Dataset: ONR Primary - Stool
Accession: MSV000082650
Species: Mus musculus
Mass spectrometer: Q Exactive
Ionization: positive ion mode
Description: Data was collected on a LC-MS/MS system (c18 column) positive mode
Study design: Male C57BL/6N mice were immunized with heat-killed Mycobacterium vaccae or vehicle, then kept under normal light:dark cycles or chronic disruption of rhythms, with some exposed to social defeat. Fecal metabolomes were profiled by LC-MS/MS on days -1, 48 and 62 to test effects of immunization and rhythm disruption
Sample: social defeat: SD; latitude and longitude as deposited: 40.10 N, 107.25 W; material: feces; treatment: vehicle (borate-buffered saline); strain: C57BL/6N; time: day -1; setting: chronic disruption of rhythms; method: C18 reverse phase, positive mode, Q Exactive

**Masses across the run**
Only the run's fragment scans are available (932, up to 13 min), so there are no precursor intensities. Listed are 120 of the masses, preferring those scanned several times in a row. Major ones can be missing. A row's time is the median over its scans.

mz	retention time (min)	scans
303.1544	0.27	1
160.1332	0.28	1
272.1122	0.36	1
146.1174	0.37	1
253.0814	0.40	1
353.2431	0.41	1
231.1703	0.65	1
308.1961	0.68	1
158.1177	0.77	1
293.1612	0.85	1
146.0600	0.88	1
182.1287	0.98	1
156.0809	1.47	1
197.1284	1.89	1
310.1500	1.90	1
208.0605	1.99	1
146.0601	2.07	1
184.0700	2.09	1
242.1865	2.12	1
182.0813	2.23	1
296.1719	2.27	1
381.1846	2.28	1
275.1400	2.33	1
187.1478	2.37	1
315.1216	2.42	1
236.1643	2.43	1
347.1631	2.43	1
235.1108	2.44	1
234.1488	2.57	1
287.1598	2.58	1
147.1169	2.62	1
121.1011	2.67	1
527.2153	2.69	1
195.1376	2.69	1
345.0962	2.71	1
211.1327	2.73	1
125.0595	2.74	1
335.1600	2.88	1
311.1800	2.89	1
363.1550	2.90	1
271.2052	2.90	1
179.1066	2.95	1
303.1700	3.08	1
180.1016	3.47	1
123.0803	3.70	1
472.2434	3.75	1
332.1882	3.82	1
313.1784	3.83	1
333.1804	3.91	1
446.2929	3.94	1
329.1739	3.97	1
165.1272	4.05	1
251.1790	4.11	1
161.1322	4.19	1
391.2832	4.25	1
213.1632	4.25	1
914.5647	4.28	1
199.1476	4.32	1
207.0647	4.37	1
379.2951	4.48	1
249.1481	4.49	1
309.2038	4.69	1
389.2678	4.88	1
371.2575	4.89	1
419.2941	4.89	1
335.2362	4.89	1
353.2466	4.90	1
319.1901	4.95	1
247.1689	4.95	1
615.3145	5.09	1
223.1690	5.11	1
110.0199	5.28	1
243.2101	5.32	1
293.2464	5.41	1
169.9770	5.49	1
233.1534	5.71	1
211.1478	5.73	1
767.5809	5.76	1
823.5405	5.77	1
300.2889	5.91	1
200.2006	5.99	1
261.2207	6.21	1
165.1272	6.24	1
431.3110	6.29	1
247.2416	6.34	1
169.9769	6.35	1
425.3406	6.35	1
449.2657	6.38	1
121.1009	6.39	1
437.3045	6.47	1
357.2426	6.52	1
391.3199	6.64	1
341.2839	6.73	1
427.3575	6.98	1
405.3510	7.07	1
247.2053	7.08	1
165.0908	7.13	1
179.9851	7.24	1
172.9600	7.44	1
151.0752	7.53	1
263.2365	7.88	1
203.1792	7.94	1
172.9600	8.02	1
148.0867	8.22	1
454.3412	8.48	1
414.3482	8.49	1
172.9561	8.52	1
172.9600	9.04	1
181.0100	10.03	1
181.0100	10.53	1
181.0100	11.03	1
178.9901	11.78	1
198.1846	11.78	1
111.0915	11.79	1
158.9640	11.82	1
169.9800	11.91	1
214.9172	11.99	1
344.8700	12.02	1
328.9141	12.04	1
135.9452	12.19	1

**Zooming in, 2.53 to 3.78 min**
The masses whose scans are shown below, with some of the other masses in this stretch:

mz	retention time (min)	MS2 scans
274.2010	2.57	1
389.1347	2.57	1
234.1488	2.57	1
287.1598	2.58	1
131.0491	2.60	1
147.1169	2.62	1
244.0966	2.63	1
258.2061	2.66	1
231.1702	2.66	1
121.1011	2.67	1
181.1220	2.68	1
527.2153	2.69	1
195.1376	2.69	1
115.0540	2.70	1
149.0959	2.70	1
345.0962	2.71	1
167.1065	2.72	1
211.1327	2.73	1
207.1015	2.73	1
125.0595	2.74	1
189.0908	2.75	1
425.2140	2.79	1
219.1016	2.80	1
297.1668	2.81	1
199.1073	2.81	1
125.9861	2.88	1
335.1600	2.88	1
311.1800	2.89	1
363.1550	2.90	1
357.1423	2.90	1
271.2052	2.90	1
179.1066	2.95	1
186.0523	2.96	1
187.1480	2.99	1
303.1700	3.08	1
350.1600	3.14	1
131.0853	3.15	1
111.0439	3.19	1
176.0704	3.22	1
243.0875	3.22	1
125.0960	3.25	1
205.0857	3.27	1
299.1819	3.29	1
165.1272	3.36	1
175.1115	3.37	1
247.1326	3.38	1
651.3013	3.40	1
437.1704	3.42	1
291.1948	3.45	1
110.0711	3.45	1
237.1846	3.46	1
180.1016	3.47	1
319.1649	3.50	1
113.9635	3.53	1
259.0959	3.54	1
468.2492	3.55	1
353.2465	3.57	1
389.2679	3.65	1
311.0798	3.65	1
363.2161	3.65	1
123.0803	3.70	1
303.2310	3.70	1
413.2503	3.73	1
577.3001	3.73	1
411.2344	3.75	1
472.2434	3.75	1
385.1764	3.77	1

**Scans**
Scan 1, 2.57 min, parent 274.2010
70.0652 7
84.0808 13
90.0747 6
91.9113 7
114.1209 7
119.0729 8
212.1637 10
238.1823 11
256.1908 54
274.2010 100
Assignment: C14H28NO4+; most likely C14H27NO4 as [M+H]+. No structure assigned. Estimated probability 0.82.
Peak assignments:
- 70.0652 = C4H8N+
- 84.0808 = C5H10N+
- 119.0729 = C8H9N+•
- 212.1637 = C12H22NO2+ (C2H6O2 lost)
- 256.1908 = C14H26NO3+ (H2O lost)
- 274.2010 = C14H28NO4+ (precursor)

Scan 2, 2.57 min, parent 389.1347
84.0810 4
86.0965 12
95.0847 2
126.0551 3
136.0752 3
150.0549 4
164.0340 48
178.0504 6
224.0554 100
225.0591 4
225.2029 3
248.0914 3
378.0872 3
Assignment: C19H21N2O7+; most likely C19H20N2O7 as [M+H]+. No structure assigned. Estimated probability 0.93.
Peak assignments:
- 84.0810 = C5H10N+
- 86.0965 = C5H12N+
- 150.0549 = C8H8NO2+
- 164.0340 = C8H6NO3+
- 178.0504 = C9H8NO3+
- 224.0554 = C10H10NO5+

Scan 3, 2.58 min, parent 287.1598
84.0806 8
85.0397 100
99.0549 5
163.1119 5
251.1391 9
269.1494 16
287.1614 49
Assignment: C13H23N2O5+; most likely C13H22N2O5 as [M+H]+. No structure assigned. Estimated probability 0.83.
Peak assignments:
- 84.0806 = C5H10N+
- 85.0397 = C3H5N2O+
- 99.0549 = C4H7N2O+
- 163.1119 = C11H15O+
- 251.1391 = C13H19N2O3+ (2 H2O lost)
- 269.1494 = C13H21N2O4+ (H2O lost)
- 287.1614 = C13H23N2O5+ (precursor)
Structure candidates for C13H22N2O5 [M+H]+, most likely first:
- O=C(O)CCCCCCCC(C(=O)O)C1CNC(=O)N1 (in silico), p=13%
- something else, p=87%

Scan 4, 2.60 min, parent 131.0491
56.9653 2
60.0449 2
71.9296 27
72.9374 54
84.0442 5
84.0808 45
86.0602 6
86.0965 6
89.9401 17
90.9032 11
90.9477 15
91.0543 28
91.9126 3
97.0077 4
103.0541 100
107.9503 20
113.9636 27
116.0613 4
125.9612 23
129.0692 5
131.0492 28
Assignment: Losses from the precursor: CO to 103.0541. Fragments with one fitting formula: 103.0541 C8H7+, 91.0543 C7H7+, 84.0808 C5H10N+. Often a marker: 91.0543 (benzyl or tropylium), 84.0808 (lysine or pipecolate immonium); isomers are possible.

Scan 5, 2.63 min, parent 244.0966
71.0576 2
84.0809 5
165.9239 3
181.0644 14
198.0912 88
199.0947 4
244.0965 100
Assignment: Ion formula C14H14NO3+; adduct and structure open. Estimated probability 0.99.
Peak assignments:
- 181.0644 = C13H9O+ (CH5NO2 lost)
- 198.0912 = C13H12NO+ (CH2O2 lost)
- 244.0965 = C14H14NO3+ (precursor)

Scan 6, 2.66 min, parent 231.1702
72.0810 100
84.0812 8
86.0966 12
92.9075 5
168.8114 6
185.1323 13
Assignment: C11H23N2O3+; most likely C11H22N2O3 as [M+H]+. No structure assigned. Estimated probability 0.95.
Peak assignments:
- 72.0810 = C4H10N+
- 84.0812 = C5H10N+
- 86.0966 = C5H12N+
Structure candidates for C11H22N2O3 [M+H]+, most likely first:
- Valylleucine, CC(C)CC(NC(=O)C(N)C(C)C)C(=O)O, p=7%
- ValylIsoleucine, CCC(C)C(NC(=O)C(N)C(C)C)C(=O)O, p=4%
- something else, p=89%

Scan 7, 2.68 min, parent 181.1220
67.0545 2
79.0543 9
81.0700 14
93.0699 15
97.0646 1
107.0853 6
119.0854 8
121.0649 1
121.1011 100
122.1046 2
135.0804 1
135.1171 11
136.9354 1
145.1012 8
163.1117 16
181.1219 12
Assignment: Ion formula C11H17O2+; adduct and structure open. Estimated probability 1.00.
Peak assignments:
- 79.0543 = C6H7+
- 81.0700 = C6H9+
- 93.0699 = C7H9+ (C4H8O2 lost)
- 107.0853 = C8H11+ (C3H6O2 lost)
- 119.0854 = C9H11+ (C2H6O2 lost)
- 121.1011 = C9H13+ (C2H4O2 lost)
- 135.1171 = C10H15+ (CH2O2 lost)
- 145.1012 = C11H13+ (2 H2O lost)
- 163.1117 = C11H15O+ (H2O lost)
- 181.1219 = C11H17O2+ (precursor)

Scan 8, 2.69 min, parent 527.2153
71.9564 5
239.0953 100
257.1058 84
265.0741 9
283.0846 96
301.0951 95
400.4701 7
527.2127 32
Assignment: Ranked ion formulas (unconfirmed): C22H39O12S+ 0.09.

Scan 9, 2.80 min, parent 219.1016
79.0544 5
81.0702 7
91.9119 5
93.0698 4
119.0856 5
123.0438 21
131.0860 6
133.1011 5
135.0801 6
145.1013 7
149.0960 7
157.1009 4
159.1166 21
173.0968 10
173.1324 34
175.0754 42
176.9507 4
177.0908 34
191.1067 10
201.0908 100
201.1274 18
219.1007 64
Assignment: Ion formula C13H15O3+; adduct and structure open. Estimated probability 0.98.
Peak assignments:
- 79.0544 = C6H7+
- 81.0702 = C6H9+
- 93.0698 = C7H9+
- 119.0856 = C9H11+
- 123.0438 = C7H7O2+ (C6H8O lost)
- 131.0860 = C10H11+ (C3H4O3 lost)
- 133.1011 = C10H13+ (C3H2O3 lost)
- 135.0801 = C9H11O+ (C4H4O2 lost)
- 145.1013 = C11H13+ (C2H2O3 lost)
- 149.0960 = C10H13O+ (C3H2O2 lost)
- 157.1009 = C12H13+ (CH2O3 lost)
- 173.0968 = C12H13O+ (CH2O2 lost)
- 175.0754 = C11H11O2+ (C2H4O lost)
- 177.0908 = C11H13O2+ (C2H2O lost)
- 191.1067 = C12H15O2+ (CO lost)
- 201.0908 = C13H13O2+ (H2O lost)
- 219.1007 = C13H15O3+ (precursor)

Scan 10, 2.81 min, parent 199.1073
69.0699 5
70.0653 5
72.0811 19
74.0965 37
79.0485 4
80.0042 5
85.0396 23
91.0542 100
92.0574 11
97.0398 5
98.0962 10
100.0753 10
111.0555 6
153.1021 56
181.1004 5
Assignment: C9H15N2O3+; most likely C9H14N2O3 as [M+H]+. No structure assigned. Estimated probability 0.80.
Peak assignments:
- 69.0699 = C5H9+
- 70.0653 = C4H8N+
- 72.0811 = C4H10N+
- 74.0965 = C4H12N+
- 85.0396 = C3H5N2O+
- 91.0542 = C7H7+
- 97.0398 = C4H5N2O+
- 98.0962 = C6H12N+
- 100.0753 = C5H10NO+ (C4H5NO2 lost)
- 111.0555 = C5H7N2O+ (C4H8O2 lost)
- 153.1021 = C8H13N2O+ (CH2O2 lost)

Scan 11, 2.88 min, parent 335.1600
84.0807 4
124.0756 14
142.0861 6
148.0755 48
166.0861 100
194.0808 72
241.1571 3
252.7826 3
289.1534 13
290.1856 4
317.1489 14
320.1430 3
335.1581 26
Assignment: Ion formula C17H23N2O5+; adduct and structure open. Estimated probability 0.97.
Peak assignments:
- 124.0756 = C7H10NO+
- 142.0861 = C7H12NO2+
- 148.0755 = C9H10NO+
- 166.0861 = C9H12NO2+
- 194.0808 = C10H12NO3+
- 289.1534 = C16H21N2O3+ (CH2O2 lost)
- 317.1489 = C17H21N2O4+ (H2O lost)
- 335.1581 = C17H23N2O5+ (precursor)

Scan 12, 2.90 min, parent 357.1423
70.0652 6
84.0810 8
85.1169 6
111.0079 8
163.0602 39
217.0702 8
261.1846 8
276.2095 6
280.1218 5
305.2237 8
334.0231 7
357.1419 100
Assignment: Ion formula C17H22N2NaO5+; adduct and structure open. Another ion of the same compound would help confirm this. Estimated probability 0.94.
Peak assignments:
- 70.0652 = C4H8N+
- 84.0810 = C5H10N+
- 111.0079 = C5H3O3+
- 163.0602 = C6H11O5+
- 217.0702 = C10H12NNaO3+•
- 357.1419 = C17H22N2NaO5+ (precursor)

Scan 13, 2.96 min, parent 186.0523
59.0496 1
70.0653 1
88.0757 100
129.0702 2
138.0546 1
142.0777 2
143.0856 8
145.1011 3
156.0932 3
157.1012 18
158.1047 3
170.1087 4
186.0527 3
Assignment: C4H13NO5P+; most likely C4H12NO5P as [M+H]+. No structure assigned. Estimated probability 0.91.
Peak assignments:
- 88.0757 = C4H10NO+ (H3PO4 lost)
- 186.0527 = C4H13NO5P+ (precursor)
Structure candidates for C4H12NO5P [M+H]+, most likely first:
- 2-(2-hydroxyethylamino)ethyl dihydrogen phosphate, O=P(O)(O)OCCNCCO, p=15%
- CNCC(O)COP(=O)(O)O (in silico), p=8%
- something else, p=77%

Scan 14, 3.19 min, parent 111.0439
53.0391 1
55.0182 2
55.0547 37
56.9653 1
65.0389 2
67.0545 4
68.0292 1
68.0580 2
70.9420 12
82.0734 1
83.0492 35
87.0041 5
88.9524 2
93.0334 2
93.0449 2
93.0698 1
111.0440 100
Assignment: Ion formula C6H7O2+; adduct and structure open. Estimated probability 1.00.
Peak assignments:
- 55.0182 = C3H3O+ (C3H4O lost)
- 55.0547 = C4H7+ (C2O2 lost)
- 65.0389 = C5H5+ (CH2O2 lost)
- 67.0545 = C5H7+ (CO2 lost)
- 83.0492 = C5H7O+ (CO lost)
- 93.0334 = C6H5O+ (H2O lost)
- 111.0440 = C6H7O2+ (precursor)

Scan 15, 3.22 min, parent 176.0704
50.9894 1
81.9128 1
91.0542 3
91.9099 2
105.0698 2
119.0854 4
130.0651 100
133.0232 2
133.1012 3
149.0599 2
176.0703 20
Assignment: Likely Indole-3-acetic acid, O=C(O)Cc1c[nH]c2ccccc12 (C10H9NO2, [M+H]+). Estimated probability 0.76.
Peak assignments:
- 130.0651 = C9H8N+ indolylmethyl (quinolinium)
- 176.0703 = C10H10NO2+ (precursor)
Structure candidates for C10H9NO2 [M+H]+, most likely first:
- Indole-3-acetic acid, O=C(O)Cc1c[nH]c2ccccc12, p=76%
- something else, p=24%

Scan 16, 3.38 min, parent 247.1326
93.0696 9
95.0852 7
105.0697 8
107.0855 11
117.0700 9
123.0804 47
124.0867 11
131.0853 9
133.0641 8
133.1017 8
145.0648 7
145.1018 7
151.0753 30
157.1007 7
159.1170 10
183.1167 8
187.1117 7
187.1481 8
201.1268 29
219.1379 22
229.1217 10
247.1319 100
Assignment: Ion formula C15H19O3+; adduct and structure open. Estimated probability 1.00.
Peak assignments:
- 93.0696 = C7H9+
- 95.0852 = C7H11+
- 105.0697 = C8H9+
- 107.0855 = C8H11+
- 117.0700 = C9H9+
- 123.0804 = C8H11O+
- 131.0853 = C10H11+
- 133.0641 = C9H9O+
- 133.1017 = C10H13+
- 145.0648 = C10H9O+
- 145.1018 = C11H13+
- 151.0753 = C9H11O2+ (C6H8O lost)
- 157.1007 = C12H13+ (C3H6O3 lost)
- 159.1170 = C12H15+ (C3H4O3 lost)
- 183.1167 = C14H15+ (CH2O2 + H2O lost)
- 187.1117 = C13H15O+ (C2H4O2 lost)
- 201.1268 = C14H17O+ (CH2O2 lost)
- 219.1379 = C14H19O2+ (CO lost)
- 229.1217 = C15H17O2+ (H2O lost)
- 247.1319 = C15H19O3+ (precursor)

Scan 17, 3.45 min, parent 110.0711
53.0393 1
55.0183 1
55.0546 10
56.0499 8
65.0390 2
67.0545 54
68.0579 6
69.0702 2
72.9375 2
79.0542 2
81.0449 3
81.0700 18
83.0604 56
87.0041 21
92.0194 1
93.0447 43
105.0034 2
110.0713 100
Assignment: Ion formula C5H8N3+; adduct and structure open. Estimated probability 1.00.
Peak assignments:
- 55.0546 = C4H7+ (CHN3 lost)
- 56.0499 = C3H6N+ (C2H2N2 lost)
- 81.0449 = C4H5N2+ (CH3N lost)
- 83.0604 = C4H7N2+ (HCN lost)
- 93.0447 = C5H5N2+ (NH3 lost)
- 110.0713 = C5H8N3+ (precursor)

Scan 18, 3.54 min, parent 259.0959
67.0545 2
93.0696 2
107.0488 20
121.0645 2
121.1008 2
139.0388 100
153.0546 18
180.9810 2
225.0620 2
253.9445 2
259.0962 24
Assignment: Ion formula C15H15O4+; adduct and structure open. Estimated probability 1.00.
Peak assignments:
- 107.0488 = C7H7O+
- 139.0388 = C7H7O3+
- 153.0546 = C8H9O3+
- 259.0962 = C15H15O4+ (precursor)

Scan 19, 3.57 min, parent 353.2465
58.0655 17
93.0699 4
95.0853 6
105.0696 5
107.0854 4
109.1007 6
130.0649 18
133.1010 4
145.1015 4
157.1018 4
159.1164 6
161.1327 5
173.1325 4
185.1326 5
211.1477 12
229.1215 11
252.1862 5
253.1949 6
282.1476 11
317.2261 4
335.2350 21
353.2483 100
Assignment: Tentative composition C24H33O2+. Estimated probability 0.80.
Peak assignments:
- 93.0699 = C7H9+
- 95.0853 = C7H11+
- 105.0696 = C8H9+
- 107.0854 = C8H11+
- 109.1007 = C8H13+
- 133.1010 = C10H13+
- 145.1015 = C11H13+
- 157.1018 = C12H13+
- 159.1164 = C12H15+
- 161.1327 = C12H17+
- 173.1325 = C13H17+
- 185.1326 = C14H17+
- 211.1477 = C16H19+
- 229.1215 = C15H17O2+
- 252.1862 = C19H24+•
- 253.1949 = C19H25+
- 317.2261 = C24H29+ (2 H2O lost)
- 353.2483 = C24H33O2+ (precursor)

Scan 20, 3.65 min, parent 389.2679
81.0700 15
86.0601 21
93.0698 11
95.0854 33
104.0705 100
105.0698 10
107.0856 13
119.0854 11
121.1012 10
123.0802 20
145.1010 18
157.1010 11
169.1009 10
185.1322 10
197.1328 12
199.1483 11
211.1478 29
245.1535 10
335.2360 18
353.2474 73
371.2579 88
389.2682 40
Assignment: Tentative composition C24H37O4+. Estimated probability 0.76.
Peak assignments:
- 81.0700 = C6H9+
- 93.0698 = C7H9+
- 95.0854 = C7H11+
- 105.0698 = C8H9+
- 107.0856 = C8H11+
- 119.0854 = C9H11+
- 121.1012 = C9H13+
- 123.0802 = C8H11O+
- 145.1010 = C11H13+
- 157.1010 = C12H13+
- 169.1009 = C13H13+
- 185.1322 = C14H17+
- 197.1328 = C15H17+
- 199.1483 = C15H19+
- 211.1478 = C16H19+
- 245.1535 = C16H21O2+
- 335.2360 = C24H31O+ (3 H2O lost)
- 353.2474 = C24H33O2+ (2 H2O lost)
- 371.2579 = C24H35O3+ (H2O lost)
- 389.2682 = C24H37O4+ (precursor)

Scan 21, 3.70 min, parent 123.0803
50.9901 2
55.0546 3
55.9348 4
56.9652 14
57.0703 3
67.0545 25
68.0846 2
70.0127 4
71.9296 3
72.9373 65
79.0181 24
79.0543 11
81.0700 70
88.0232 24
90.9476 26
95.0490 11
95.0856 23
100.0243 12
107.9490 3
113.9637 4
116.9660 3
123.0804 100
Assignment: C8H11O+; most likely C8H10O as [M+H]+. No structure assigned. Estimated probability 0.98.
Peak assignments:
- 67.0545 = C5H7+ (C3H4O lost)
- 79.0181 = C5H3O+ (C3H8 lost)
- 79.0543 = C6H7+ (C2H4O lost)
- 81.0700 = C6H9+ (C2H2O lost)
- 95.0490 = C6H7O+ (C2H4 lost)
- 95.0856 = C7H11+ (CO lost)
- 123.0804 = C8H11O+ (precursor)

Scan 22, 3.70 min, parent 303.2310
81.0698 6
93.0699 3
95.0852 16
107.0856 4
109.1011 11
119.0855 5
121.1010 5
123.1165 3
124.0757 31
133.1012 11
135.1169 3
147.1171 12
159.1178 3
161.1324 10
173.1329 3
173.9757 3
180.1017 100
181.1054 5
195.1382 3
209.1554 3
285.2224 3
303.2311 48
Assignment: Ion formula C20H31O2+; adduct and structure open. A better scan would help confirm this. Much of the strong signal is not assigned to this ion.

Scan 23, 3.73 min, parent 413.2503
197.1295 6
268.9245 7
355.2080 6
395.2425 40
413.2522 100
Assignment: Tentative composition C20H38NaO7+. Another ion of the same compound would help confirm this.

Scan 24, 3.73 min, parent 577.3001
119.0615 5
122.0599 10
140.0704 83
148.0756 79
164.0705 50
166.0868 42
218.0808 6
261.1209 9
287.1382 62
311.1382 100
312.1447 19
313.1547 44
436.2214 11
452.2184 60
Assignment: Tentative composition C32H41N4O6+. Estimated probability 0.58.
Peak assignments:
- 122.0599 = C7H8NO+
- 140.0704 = C7H10NO2+
- 148.0756 = C9H10NO+
- 164.0705 = C9H10NO2+
- 166.0868 = C9H12NO2+
- 218.0808 = C12H12NO3+
- 287.1382 = C16H19N2O3+
- 311.1382 = C18H19N2O3+
- 312.1447 = C15H22NO6+
- 313.1547 = C18H21N2O3+
- 436.2214 = C25H30N3O4+
- 452.2184 = C25H30N3O5+

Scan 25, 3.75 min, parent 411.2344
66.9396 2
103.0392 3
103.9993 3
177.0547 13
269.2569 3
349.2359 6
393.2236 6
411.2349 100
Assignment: Tentative composition C20H36NaO7+. A better scan would help confirm this. Estimated probability 0.69.
Peak assignments:
- 103.0392 = C4H7O3+
- 177.0547 = C10H9O3+
- 349.2359 = C19H34NaO4+ (CH2O3 lost)
- 393.2236 = C20H34NaO6+ (H2O lost)
- 411.2349 = C20H36NaO7+ (precursor)

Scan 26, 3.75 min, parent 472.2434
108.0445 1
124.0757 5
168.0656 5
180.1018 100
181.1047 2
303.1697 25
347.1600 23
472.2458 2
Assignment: Ranked ion formulas (unconfirmed): C25H34N3O6+ 0.63. Top candidate: [M+H]+ of C25H33N3O6. Assuming C25H34N3O6+: peaks explained: 347.1600 C18H23N2O5+, 303.1697 C17H23N2O3+, 180.1018 C10H14NO2+, 168.0656 C8H10NO3+, 124.0757 C7H10NO+.

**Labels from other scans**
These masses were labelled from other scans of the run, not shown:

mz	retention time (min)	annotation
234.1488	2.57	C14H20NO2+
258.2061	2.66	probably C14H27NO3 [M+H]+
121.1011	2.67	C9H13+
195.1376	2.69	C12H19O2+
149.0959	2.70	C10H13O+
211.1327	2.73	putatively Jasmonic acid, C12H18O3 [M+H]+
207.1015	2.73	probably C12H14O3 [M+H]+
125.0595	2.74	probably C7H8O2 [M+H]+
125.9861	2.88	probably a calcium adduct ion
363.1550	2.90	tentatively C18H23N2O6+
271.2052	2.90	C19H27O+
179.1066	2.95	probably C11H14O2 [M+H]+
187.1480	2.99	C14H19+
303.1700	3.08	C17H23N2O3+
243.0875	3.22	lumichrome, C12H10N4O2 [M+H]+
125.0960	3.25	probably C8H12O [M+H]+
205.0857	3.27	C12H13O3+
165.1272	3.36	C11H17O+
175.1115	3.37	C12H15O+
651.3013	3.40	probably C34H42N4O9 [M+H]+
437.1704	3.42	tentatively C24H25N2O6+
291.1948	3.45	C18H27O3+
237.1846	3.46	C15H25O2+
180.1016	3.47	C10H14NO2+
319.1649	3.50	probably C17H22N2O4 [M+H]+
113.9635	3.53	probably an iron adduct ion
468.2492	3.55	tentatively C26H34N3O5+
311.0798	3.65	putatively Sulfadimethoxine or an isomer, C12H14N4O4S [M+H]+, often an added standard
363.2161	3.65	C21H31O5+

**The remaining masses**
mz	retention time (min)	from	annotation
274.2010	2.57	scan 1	probably C14H27NO4 [M+H]+
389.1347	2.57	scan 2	probably C19H20N2O7 [M+H]+
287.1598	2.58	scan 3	probably C13H22N2O5 [M+H]+
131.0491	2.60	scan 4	unassigned
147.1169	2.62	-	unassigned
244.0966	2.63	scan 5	C14H14NO3+
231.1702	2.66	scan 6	probably C11H22N2O3 [M+H]+
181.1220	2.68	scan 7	C11H17O2+
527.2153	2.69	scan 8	unassigned
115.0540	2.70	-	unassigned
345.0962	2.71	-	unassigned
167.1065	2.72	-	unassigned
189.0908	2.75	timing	probably [M+H-H2O]+ of the molecule that gives 207.1015 (C12H14O3)
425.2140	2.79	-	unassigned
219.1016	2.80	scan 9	C13H15O3+
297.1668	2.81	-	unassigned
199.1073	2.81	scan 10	probably C9H14N2O3 [M+H]+
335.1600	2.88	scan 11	C17H23N2O5+
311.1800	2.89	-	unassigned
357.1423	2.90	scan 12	probably C17H22N2NaO5+
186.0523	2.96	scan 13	probably C4H12NO5P [M+H]+
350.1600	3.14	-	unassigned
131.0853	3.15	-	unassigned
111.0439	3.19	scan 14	C6H7O2+
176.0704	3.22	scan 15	likely Indole-3-acetic acid, C10H9NO2 [M+H]+
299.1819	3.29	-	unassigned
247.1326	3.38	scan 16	C15H19O3+
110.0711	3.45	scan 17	C5H8N3+
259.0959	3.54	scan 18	C15H15O4+
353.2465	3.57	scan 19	tentatively C24H33O2+
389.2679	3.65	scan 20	tentatively C24H37O4+
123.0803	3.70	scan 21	probably C8H10O [M+H]+
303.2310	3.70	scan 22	probably C20H31O2+ (the spectrum may be mixed)
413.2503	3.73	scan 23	tentatively C20H38NaO7+
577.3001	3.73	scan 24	tentatively C32H41N4O6+
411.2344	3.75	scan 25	tentatively C20H36NaO7+
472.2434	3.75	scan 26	unassigned
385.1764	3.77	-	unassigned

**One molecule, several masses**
- At 2.73 min, 2 masses probably come from one molecule, C12H14O3: 207.1015 [M+H]+ and 189.0908 [M+H-H2O]+.